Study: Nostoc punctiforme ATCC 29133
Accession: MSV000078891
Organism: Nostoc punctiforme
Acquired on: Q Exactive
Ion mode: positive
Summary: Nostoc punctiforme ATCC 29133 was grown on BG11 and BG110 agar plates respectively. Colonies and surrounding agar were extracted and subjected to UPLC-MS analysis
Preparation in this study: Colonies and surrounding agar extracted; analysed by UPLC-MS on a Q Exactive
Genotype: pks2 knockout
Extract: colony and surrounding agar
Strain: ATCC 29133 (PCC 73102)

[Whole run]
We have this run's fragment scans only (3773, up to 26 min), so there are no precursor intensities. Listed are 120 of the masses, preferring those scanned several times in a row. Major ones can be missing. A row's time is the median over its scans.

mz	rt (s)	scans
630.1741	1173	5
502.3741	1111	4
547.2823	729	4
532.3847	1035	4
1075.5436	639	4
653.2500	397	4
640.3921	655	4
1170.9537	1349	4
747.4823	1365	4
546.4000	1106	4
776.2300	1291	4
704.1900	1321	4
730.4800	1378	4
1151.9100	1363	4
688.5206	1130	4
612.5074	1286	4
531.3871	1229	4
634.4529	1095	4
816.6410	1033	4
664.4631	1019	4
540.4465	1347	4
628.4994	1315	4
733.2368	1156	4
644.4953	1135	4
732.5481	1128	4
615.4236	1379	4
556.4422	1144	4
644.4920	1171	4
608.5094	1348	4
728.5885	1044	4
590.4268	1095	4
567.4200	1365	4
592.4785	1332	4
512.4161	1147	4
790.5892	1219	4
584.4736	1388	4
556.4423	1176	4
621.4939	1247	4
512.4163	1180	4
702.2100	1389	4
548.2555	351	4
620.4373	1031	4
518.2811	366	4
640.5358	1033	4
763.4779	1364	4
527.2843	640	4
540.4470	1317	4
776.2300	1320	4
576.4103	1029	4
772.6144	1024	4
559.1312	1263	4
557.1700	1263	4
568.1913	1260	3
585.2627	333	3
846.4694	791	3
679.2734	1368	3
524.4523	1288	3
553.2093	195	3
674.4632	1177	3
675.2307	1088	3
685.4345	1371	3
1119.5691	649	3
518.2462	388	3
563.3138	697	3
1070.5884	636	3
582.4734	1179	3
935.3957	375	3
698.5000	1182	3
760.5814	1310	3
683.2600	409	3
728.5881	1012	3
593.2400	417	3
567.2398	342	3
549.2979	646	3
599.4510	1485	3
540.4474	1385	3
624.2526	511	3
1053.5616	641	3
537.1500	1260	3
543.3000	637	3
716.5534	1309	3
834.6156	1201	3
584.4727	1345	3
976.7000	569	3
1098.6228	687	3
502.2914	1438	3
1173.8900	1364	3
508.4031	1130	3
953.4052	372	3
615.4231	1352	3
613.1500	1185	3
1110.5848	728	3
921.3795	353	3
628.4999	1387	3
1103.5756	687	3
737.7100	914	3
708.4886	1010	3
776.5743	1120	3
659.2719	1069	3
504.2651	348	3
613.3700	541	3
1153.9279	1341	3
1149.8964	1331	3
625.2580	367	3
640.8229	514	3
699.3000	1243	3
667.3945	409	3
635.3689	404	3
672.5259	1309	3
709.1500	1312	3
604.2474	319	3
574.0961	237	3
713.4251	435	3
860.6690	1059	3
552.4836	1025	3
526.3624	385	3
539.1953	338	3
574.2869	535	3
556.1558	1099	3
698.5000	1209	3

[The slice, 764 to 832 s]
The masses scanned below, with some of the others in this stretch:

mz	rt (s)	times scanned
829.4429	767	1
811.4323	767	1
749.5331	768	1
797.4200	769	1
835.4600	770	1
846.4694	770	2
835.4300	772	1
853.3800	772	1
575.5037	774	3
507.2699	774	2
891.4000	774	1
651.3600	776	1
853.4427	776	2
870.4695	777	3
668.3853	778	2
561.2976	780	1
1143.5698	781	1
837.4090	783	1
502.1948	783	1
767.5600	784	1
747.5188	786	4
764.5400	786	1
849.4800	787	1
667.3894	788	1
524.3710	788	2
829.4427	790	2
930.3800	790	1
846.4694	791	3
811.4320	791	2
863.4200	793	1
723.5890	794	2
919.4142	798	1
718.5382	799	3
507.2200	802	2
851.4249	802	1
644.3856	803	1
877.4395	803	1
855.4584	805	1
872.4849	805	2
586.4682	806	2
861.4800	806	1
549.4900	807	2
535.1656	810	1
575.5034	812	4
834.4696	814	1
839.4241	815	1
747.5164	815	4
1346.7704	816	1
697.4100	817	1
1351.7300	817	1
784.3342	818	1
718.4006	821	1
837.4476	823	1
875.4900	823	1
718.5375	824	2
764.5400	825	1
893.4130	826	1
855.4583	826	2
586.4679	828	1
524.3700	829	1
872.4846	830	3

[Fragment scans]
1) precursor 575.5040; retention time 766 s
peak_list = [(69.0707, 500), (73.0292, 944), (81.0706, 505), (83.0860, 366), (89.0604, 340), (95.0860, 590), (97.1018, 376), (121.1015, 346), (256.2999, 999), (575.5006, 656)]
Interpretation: Small ions: 121.1015 C9H13+, 97.1018 C7H13+, 95.0860 C7H11+, 89.0604 C4H9O2+, 83.0860 C6H11+, 81.0706 C6H9+, 73.0292 C3H5O2+, 69.0707 C5H9+. Commonly read as 89.0604 (polyethylene glycol unit), though other structures fit. Formula: undetermined. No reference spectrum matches.

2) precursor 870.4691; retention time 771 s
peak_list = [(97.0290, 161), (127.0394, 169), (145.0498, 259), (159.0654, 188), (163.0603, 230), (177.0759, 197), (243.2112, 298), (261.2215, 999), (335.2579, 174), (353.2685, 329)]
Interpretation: Tentative composition C40H72NO19+.
Peak assignments: m/z 97.0290 C5H5O2+ | m/z 127.0394 C6H7O3+ | m/z 145.0498 C6H9O4+ | m/z 159.0654 C7H11O4+ | m/z 163.0603 C6H11O5+ | m/z 177.0759 C7H13O5+ | m/z 243.2112 C18H27+ | m/z 261.2215 C18H29O+ | m/z 335.2579 C21H35O3+ | m/z 353.2685 C21H37O4+

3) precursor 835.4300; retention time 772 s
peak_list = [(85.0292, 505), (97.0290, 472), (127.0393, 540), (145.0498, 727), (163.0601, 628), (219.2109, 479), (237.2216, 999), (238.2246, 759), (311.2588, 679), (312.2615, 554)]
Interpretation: Small ions: 85.0292 C4H5O2+. Formula: undetermined. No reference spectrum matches.

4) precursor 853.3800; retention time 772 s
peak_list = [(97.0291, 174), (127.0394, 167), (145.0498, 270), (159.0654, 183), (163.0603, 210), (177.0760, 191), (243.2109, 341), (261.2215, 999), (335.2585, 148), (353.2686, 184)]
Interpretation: Formula: undetermined. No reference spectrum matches.

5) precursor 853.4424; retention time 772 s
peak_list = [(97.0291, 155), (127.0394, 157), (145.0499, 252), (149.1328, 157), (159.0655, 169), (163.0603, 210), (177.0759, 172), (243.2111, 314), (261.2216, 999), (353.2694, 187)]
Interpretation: Small ions: 149.1328 C11H17+. Formula: undetermined. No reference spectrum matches.

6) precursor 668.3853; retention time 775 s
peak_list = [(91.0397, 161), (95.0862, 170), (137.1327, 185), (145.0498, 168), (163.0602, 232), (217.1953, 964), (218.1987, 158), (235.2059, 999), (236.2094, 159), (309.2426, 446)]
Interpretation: Tentative composition C31H58NO14+.
Peak assignments: m/z 91.0397 C3H7O3+ | m/z 95.0862 C7H11+ | m/z 137.1327 C10H17+ | m/z 145.0498 C6H9O4+ | m/z 163.0602 C6H11O5+ | m/z 217.1953 C16H25+ | m/z 235.2059 C16H27O+ | m/z 309.2426 C19H33O3+

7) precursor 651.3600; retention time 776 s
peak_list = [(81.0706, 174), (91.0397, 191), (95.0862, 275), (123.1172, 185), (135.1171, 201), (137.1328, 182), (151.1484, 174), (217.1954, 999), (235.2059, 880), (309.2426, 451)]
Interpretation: Tentative composition C31H55O14+.
Peak assignments: m/z 81.0706 C6H9+ | m/z 91.0397 C3H7O3+ | m/z 95.0862 C7H11+ | m/z 123.1172 C9H15+ | m/z 135.1171 C10H15+ | m/z 137.1328 C10H17+ | m/z 151.1484 C11H19+ | m/z 217.1954 C16H25+ | m/z 235.2059 C16H27O+ | m/z 309.2426 C19H33O3+

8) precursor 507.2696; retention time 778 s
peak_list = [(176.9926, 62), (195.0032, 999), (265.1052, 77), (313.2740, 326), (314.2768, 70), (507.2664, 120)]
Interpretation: Probably LPG 16:0, C22H45O9P, as [M+Na]+.
Peak assignments: m/z 176.9926 C3H7NaO5P+ | m/z 195.0032 C3H9NaO6P+ | m/z 313.2740 C19H37O3+ | m/z 507.2664 C22H45NaO9P+ precursor

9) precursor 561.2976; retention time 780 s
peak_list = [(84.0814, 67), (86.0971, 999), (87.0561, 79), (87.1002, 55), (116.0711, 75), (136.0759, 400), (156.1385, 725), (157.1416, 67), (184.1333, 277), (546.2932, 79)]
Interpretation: Small ions: 116.0711 C5H10NO2+, 87.0561 C3H7N2O+, 86.0971 C5H12N+, 84.0814 C5H10N+. Commonly read as 86.0971 (leucine or isoleucine immonium), though other structures fit. Formula: undetermined. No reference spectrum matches.

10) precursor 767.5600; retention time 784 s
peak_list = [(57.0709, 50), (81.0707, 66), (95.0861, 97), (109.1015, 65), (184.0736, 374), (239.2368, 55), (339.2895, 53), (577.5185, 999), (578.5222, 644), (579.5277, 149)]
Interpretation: Small ions: 109.1015 C8H13+, 95.0861 C7H11+, 81.0707 C6H9+. Formula: undetermined. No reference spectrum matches.

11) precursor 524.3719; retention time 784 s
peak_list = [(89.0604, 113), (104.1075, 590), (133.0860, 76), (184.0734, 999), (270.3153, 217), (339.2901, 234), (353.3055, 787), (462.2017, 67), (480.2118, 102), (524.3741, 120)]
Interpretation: LPC 18:0, C26H54NO7P, [M+H]+; lysophosphatidylcholine by its class-specific fragments.
Peak assignments: m/z 104.1075 C5H14NO+ | m/z 184.0734 C5H15NO4P+ | m/z 270.3153 C18H40N+ | m/z 339.2901 C21H39O3+ | m/z 353.3055 C22H41O3+ | m/z 524.3741 C26H55NO7P+ precursor

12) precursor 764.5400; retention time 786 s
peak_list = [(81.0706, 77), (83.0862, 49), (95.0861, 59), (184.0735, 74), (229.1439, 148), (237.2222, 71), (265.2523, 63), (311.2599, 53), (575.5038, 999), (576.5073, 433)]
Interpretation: phosphatidylglycerol (or its isomer BMP); PG 34:2; C40H75O10P; [M+NH4]+.
Peak assignments: m/z 81.0706 C6H9+ | m/z 83.0862 C6H11+ | m/z 95.0861 C7H11+ | m/z 229.1439 C12H21O4+ | m/z 237.2222 C16H29O+ | m/z 265.2523 C18H33O+ | m/z 311.2599 C19H35O3+ | m/z 575.5038 C37H67O4+

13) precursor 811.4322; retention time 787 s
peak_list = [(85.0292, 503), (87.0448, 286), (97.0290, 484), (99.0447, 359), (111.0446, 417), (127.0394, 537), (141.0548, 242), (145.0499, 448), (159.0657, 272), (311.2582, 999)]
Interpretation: Small ions: 87.0448 C4H7O2+, 85.0292 C4H5O2+. Formula: undetermined. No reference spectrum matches.

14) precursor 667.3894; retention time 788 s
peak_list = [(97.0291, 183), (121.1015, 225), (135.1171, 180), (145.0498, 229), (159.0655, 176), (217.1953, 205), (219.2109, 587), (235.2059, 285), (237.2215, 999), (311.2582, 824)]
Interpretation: Small ions: 135.1171 C10H15+, 121.1015 C9H13+. Candidate ion formulas, none certain: C32H59O14+, score 0.35. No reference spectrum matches.

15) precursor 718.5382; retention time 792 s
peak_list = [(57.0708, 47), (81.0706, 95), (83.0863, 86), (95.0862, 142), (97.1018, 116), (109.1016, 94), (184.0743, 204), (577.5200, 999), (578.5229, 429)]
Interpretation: The ion is C39H77NO8P+. Class: Glycerophospholipids.
Peak assignments: m/z 57.0708 C4H9+ | m/z 81.0706 C6H9+ | m/z 83.0863 C6H11+ | m/z 95.0862 C7H11+ | m/z 97.1018 C7H13+ | m/z 109.1016 C8H13+ | m/z 184.0743 C5H15NO4P+ | m/z 577.5200 C37H69O4+

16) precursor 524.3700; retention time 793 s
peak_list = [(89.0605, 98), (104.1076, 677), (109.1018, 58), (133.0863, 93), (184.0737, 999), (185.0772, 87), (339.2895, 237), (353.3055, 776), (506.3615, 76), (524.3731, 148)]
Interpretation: LPC 18:0, C26H54NO7P, [M+H]+; lysophosphatidylcholine by its class-specific fragments.
Peak assignments: m/z 104.1076 C5H14NO+ | m/z 109.1018 C8H13+ | m/z 184.0737 C5H15NO4P+ | m/z 339.2895 C21H39O3+ | m/z 353.3055 C22H41O3+ | m/z 506.3615 C26H53NO6P+ (loss of H2O) | m/z 524.3731 C26H55NO7P+ precursor

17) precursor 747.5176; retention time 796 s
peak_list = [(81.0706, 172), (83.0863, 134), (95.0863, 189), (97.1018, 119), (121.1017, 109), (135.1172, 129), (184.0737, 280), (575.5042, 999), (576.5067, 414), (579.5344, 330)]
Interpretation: Ion C40H76O10P+, likely [M+H]+ of C40H75O10P; structure open.
Peak assignments: m/z 81.0706 C6H9+ | m/z 83.0863 C6H11+ | m/z 95.0863 C7H11+ | m/z 97.1018 C7H13+ | m/z 121.1017 C9H13+ | m/z 135.1172 C10H15+ | m/z 575.5042 C37H67O4+ | m/z 579.5344 C37H71O4+

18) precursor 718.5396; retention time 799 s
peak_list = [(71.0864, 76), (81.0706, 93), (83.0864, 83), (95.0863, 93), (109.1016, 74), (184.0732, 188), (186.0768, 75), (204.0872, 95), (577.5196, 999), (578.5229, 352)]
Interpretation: The ion is C39H77NO8P+. Class: Glycerophospholipids.
Peak assignments: m/z 71.0864 C5H11+ | m/z 81.0706 C6H9+ | m/z 83.0864 C6H11+ | m/z 95.0863 C7H11+ | m/z 109.1016 C8H13+ | m/z 184.0732 C5H15NO4P+ | m/z 186.0768 C8H12NO4+ | m/z 204.0872 C8H14NO5+ | m/z 577.5196 C37H69O4+

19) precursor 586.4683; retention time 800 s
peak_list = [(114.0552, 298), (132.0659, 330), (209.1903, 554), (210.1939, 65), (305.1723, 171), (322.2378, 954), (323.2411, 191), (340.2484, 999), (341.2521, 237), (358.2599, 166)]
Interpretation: Ion C33H64NO7+, likely [M+H]+ of C33H63NO7; structure open.
Peak assignments: m/z 114.0552 C5H8NO2+ | m/z 132.0659 C5H10NO3+ | m/z 209.1903 C14H25O+ | m/z 322.2378 C19H32NO3+ | m/z 340.2484 C19H34NO4+ | m/z 358.2599 C19H36NO5+

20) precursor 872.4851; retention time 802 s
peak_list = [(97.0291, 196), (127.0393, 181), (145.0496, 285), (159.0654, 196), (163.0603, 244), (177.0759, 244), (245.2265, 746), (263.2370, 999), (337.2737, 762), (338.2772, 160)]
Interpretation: Ion C40H74NO19+, likely [M+NH4]+ of C40H70O19; structure open.
Peak assignments: m/z 97.0291 C5H5O2+ | m/z 127.0393 C6H7O3+ | m/z 145.0496 C6H9O4+ | m/z 159.0654 C7H11O4+ | m/z 163.0603 C6H11O5+ | m/z 177.0759 C7H13O5+ | m/z 245.2265 C18H29+ | m/z 263.2370 C18H31O+ | m/z 337.2737 C21H37O3+

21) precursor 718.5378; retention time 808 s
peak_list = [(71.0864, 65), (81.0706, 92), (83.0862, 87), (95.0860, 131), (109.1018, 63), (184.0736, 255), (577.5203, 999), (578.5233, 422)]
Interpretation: The ion is C39H77NO8P+. Class: Glycerophospholipids.
Peak assignments: m/z 71.0864 C5H11+ | m/z 81.0706 C6H9+ | m/z 83.0862 C6H11+ | m/z 95.0860 C7H11+ | m/z 109.1018 C8H13+ | m/z 184.0736 C5H15NO4P+ | m/z 577.5203 C37H69O4+

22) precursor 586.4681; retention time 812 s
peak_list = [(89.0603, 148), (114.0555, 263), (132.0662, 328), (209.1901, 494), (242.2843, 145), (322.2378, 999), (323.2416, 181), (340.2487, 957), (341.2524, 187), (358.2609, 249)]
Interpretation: Ion C33H64NO7+, likely [M+H]+ of C33H63NO7; structure open.
Peak assignments: m/z 114.0555 C5H8NO2+ | m/z 132.0662 C5H10NO3+ | m/z 209.1901 C14H25O+ | m/z 242.2843 C16H36N+ | m/z 322.2378 C19H32NO3+ | m/z 340.2487 C19H34NO4+ | m/z 358.2609 C19H36NO5+

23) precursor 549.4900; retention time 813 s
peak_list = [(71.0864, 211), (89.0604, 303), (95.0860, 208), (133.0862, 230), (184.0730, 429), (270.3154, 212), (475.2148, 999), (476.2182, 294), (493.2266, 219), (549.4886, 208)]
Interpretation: Small ions: 95.0860 C7H11+, 89.0604 C4H9O2+, 71.0864 C5H11+. Commonly read as 89.0604 (polyethylene glycol unit), though other structures fit. Formula: undetermined. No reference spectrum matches.

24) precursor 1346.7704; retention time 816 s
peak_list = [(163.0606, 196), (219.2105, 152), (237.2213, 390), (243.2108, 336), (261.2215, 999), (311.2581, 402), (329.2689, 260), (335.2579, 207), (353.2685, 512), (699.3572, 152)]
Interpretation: Formula: undetermined. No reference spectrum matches.

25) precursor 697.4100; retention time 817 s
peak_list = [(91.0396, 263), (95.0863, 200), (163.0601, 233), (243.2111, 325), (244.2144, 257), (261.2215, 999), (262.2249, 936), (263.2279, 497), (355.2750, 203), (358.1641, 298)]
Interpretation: Small ions: 95.0863 C7H11+, 91.0396 C3H7O3+. Formula: undetermined. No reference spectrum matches.

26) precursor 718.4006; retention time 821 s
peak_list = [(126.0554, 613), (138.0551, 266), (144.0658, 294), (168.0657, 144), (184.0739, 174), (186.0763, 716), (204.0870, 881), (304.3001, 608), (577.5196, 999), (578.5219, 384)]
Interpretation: Tentative composition C35H60NO14+.
Peak assignments: m/z 126.0554 C6H8NO2+ | m/z 138.0551 C7H8NO2+ | m/z 144.0658 C6H10NO3+ | m/z 168.0657 C8H10NO3+ | m/z 186.0763 C8H12NO4+ | m/z 204.0870 C8H14NO5+ | m/z 304.3001 C21H38N+

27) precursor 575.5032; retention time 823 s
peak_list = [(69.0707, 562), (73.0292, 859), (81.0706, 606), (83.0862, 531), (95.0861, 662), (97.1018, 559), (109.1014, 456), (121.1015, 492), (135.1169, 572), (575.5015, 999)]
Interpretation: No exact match. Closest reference: DG 34:1 ([M+H-H2O]+ 577.5190), shifted by -2.0157 (-H2). (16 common, 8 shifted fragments) That gives C37H67O4+. The link is tentative.
Peak assignments: m/z 69.0707 C5H9+ | m/z 73.0292 C3H5O2+ | m/z 81.0706 C6H9+ | m/z 83.0862 C6H11+ | m/z 95.0861 C7H11+ | m/z 97.1018 C7H13+ | m/z 109.1014 C8H13+ | m/z 121.1015 C9H13+ | m/z 135.1169 C10H15+ | m/z 575.5015 C37H67O4+ precursor

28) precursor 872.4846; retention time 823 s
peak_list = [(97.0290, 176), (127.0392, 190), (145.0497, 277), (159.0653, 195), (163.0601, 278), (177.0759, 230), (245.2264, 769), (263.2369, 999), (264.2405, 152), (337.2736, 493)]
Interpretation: Ion C40H74NO19+, likely [M+NH4]+ of C40H70O19; structure open.
Peak assignments: m/z 97.0290 C5H5O2+ | m/z 127.0392 C6H7O3+ | m/z 145.0497 C6H9O4+ | m/z 159.0653 C7H11O4+ | m/z 163.0601 C6H11O5+ | m/z 177.0759 C7H13O5+ | m/z 245.2264 C18H29+ | m/z 263.2369 C18H31O+ | m/z 337.2736 C21H37O3+

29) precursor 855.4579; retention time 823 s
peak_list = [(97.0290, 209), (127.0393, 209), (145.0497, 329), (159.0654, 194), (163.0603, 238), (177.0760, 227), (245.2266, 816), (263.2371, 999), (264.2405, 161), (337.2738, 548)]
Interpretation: Appears at about the same time as scan 28, and together they fit one molecule, C40H70O19, as [M+NH4]+ there and [M+H]+ here. So this ion is probably C40H71O19+.
Peak assignments: m/z 97.0290 C5H5O2+ | m/z 127.0393 C6H7O3+ | m/z 145.0497 C6H9O4+ | m/z 159.0654 C7H11O4+ | m/z 163.0603 C6H11O5+ | m/z 177.0760 C7H13O5+ | m/z 245.2266 C18H29+ | m/z 263.2371 C18H31O+ | m/z 337.2738 C21H37O3+

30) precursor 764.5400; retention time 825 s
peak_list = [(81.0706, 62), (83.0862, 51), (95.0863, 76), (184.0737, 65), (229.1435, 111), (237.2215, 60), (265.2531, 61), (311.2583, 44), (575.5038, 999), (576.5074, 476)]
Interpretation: Level 3: PG 34:2 | C40H75O10P | [M+NH4]+.
Peak assignments: m/z 81.0706 C6H9+ | m/z 83.0862 C6H11+ | m/z 95.0863 C7H11+ | m/z 229.1435 C12H21O4+ | m/z 237.2215 C16H29O+ | m/z 265.2531 C18H33O+ | m/z 311.2583 C19H35O3+ | m/z 575.5038 C37H67O4+

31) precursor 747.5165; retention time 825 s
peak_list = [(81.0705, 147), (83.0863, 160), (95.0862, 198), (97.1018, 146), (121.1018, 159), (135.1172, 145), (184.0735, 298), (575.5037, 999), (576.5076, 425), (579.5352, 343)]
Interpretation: Ion C40H76O10P+, likely [M+H]+ of C40H75O10P; structure open.
Peak assignments: m/z 81.0705 C6H9+ | m/z 83.0863 C6H11+ | m/z 95.0862 C7H11+ | m/z 97.1018 C7H13+ | m/z 121.1018 C9H13+ | m/z 135.1172 C10H15+ | m/z 575.5037 C37H67O4+ | m/z 579.5352 C37H71O4+

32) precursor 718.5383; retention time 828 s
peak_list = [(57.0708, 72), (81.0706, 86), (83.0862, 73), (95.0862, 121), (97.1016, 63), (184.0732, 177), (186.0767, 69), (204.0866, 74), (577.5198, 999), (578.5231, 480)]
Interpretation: The ion is C39H77NO8P+.
Peak assignments: m/z 57.0708 C4H9+ | m/z 81.0706 C6H9+ | m/z 83.0862 C6H11+ | m/z 95.0862 C7H11+ | m/z 97.1016 C7H13+ | m/z 184.0732 C5H15NO4P+ | m/z 186.0767 C8H12NO4+ | m/z 204.0866 C8H14NO5+ | m/z 577.5198 C37H69O4+

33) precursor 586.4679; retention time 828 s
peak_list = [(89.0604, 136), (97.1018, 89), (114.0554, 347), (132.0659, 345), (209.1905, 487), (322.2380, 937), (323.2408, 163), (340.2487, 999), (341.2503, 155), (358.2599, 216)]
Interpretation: Ion C33H64NO7+, likely [M+H]+ of C33H63NO7; structure open.
Peak assignments: m/z 97.1018 C7H13+ | m/z 114.0554 C5H8NO2+ | m/z 132.0659 C5H10NO3+ | m/z 209.1905 C14H25O+ | m/z 322.2380 C19H32NO3+ | m/z 340.2487 C19H34NO4+ | m/z 358.2599 C19H36NO5+

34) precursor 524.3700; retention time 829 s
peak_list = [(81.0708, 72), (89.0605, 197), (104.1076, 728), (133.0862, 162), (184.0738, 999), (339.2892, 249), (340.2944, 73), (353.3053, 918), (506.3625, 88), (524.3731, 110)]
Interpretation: [M+H]+ of LPC 18:0, C26H54NO7P (rule-based lipid annotation).
Peak assignments: m/z 81.0708 C6H9+ | m/z 104.1076 C5H14NO+ | m/z 184.0738 C5H15NO4P+ | m/z 339.2892 C21H39O3+ | m/z 353.3053 C22H41O3+ | m/z 506.3625 C26H53NO6P+ (loss of H2O) | m/z 524.3731 C26H55NO7P+ precursor

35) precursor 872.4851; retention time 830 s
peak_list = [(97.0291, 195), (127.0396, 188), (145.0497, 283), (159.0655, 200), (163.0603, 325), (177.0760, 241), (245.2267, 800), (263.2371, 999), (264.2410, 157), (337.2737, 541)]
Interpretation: Ion C40H74NO19+, likely [M+NH4]+ of C40H70O19; structure open.
Peak assignments: m/z 97.0291 C5H5O2+ | m/z 127.0396 C6H7O3+ | m/z 145.0497 C6H9O4+ | m/z 159.0655 C7H11O4+ | m/z 163.0603 C6H11O5+ | m/z 177.0760 C7H13O5+ | m/z 245.2267 C18H29+ | m/z 263.2371 C18H31O+ | m/z 337.2737 C21H37O3+

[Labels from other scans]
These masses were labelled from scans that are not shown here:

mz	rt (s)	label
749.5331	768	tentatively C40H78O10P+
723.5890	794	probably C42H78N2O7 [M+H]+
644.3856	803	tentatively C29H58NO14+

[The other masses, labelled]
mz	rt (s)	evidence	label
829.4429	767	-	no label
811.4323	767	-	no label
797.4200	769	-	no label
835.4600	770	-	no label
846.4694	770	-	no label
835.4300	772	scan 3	no label
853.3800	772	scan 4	no label
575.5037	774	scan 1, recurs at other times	no label (perhaps background, or a peak's tail)
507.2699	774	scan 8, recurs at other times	likely LPG 16:0, C22H45O9P [M+Na]+ (perhaps background, or a peak's tail)
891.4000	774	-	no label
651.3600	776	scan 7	tentatively C31H55O14+
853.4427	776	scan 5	no label
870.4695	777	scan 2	tentatively C40H72NO19+
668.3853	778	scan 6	tentatively C31H58NO14+
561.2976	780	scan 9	no label
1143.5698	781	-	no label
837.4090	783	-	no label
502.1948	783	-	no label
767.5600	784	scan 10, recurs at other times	no label (perhaps background, or a peak's tail)
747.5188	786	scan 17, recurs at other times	probably C40H75O10P [M+H]+ (perhaps background, or a peak's tail)
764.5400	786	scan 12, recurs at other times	PG 34:2 or its isomer BMP, C40H75O10P [M+NH4]+ (perhaps background, or a peak's tail)
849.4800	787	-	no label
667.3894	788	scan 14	no label
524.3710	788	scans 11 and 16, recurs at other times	LPC 18:0, C26H54NO7P [M+H]+ (perhaps background, or a peak's tail)
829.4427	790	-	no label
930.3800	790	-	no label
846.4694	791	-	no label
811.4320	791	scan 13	no label
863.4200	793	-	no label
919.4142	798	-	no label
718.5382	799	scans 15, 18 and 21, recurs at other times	C39H77NO8P+ (perhaps background, or a peak's tail)
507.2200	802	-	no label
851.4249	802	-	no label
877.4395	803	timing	probably [M+Na]+ of the molecule that gives 872.4849 (C40H70O19)
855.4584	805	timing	probably [M+H]+ of the molecule that gives 872.4849 (C40H70O19)
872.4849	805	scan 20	probably C40H70O19 [M+NH4]+
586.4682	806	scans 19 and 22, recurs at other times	probably C33H63NO7 [M+H]+ (perhaps background, or a peak's tail)
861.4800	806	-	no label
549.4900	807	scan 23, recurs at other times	no label (perhaps background, or a peak's tail)
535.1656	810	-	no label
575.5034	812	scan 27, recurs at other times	C37H67O4+ (perhaps background, or a peak's tail)
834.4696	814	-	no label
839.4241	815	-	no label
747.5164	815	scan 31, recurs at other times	probably C40H75O10P [M+H]+ (perhaps background, or a peak's tail)
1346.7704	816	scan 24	no label
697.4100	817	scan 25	no label
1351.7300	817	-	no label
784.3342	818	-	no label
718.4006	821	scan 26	tentatively C35H60NO14+
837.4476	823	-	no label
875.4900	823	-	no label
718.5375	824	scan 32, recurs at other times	C39H77NO8P+ (perhaps background, or a peak's tail)
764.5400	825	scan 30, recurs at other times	PG 34:2 or its isomer BMP, C40H75O10P [M+NH4]+ (perhaps background, or a peak's tail)
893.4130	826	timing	probably [M+K]+ of the molecule that gives 872.4846 (C40H70O19)
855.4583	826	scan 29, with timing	probably [M+H]+ of the molecule that gives 872.4846 (C40H70O19)
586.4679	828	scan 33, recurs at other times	probably C33H63NO7 [M+H]+ (perhaps background, or a peak's tail)
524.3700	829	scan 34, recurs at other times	LPC 18:0, C26H54NO7P [M+H]+ (perhaps background, or a peak's tail)
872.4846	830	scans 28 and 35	probably C40H70O19 [M+NH4]+

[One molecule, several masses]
- At 805 s, 3 masses probably come from one molecule, C40H70O19: 872.4849 [M+NH4]+, 855.4584 [M+H]+ and 877.4395 [M+Na]+.
- At 830 s, 3 masses probably come from one molecule, C40H70O19: 872.4846 [M+NH4]+, 855.4583 [M+H]+ and 893.4130 [M+K]+.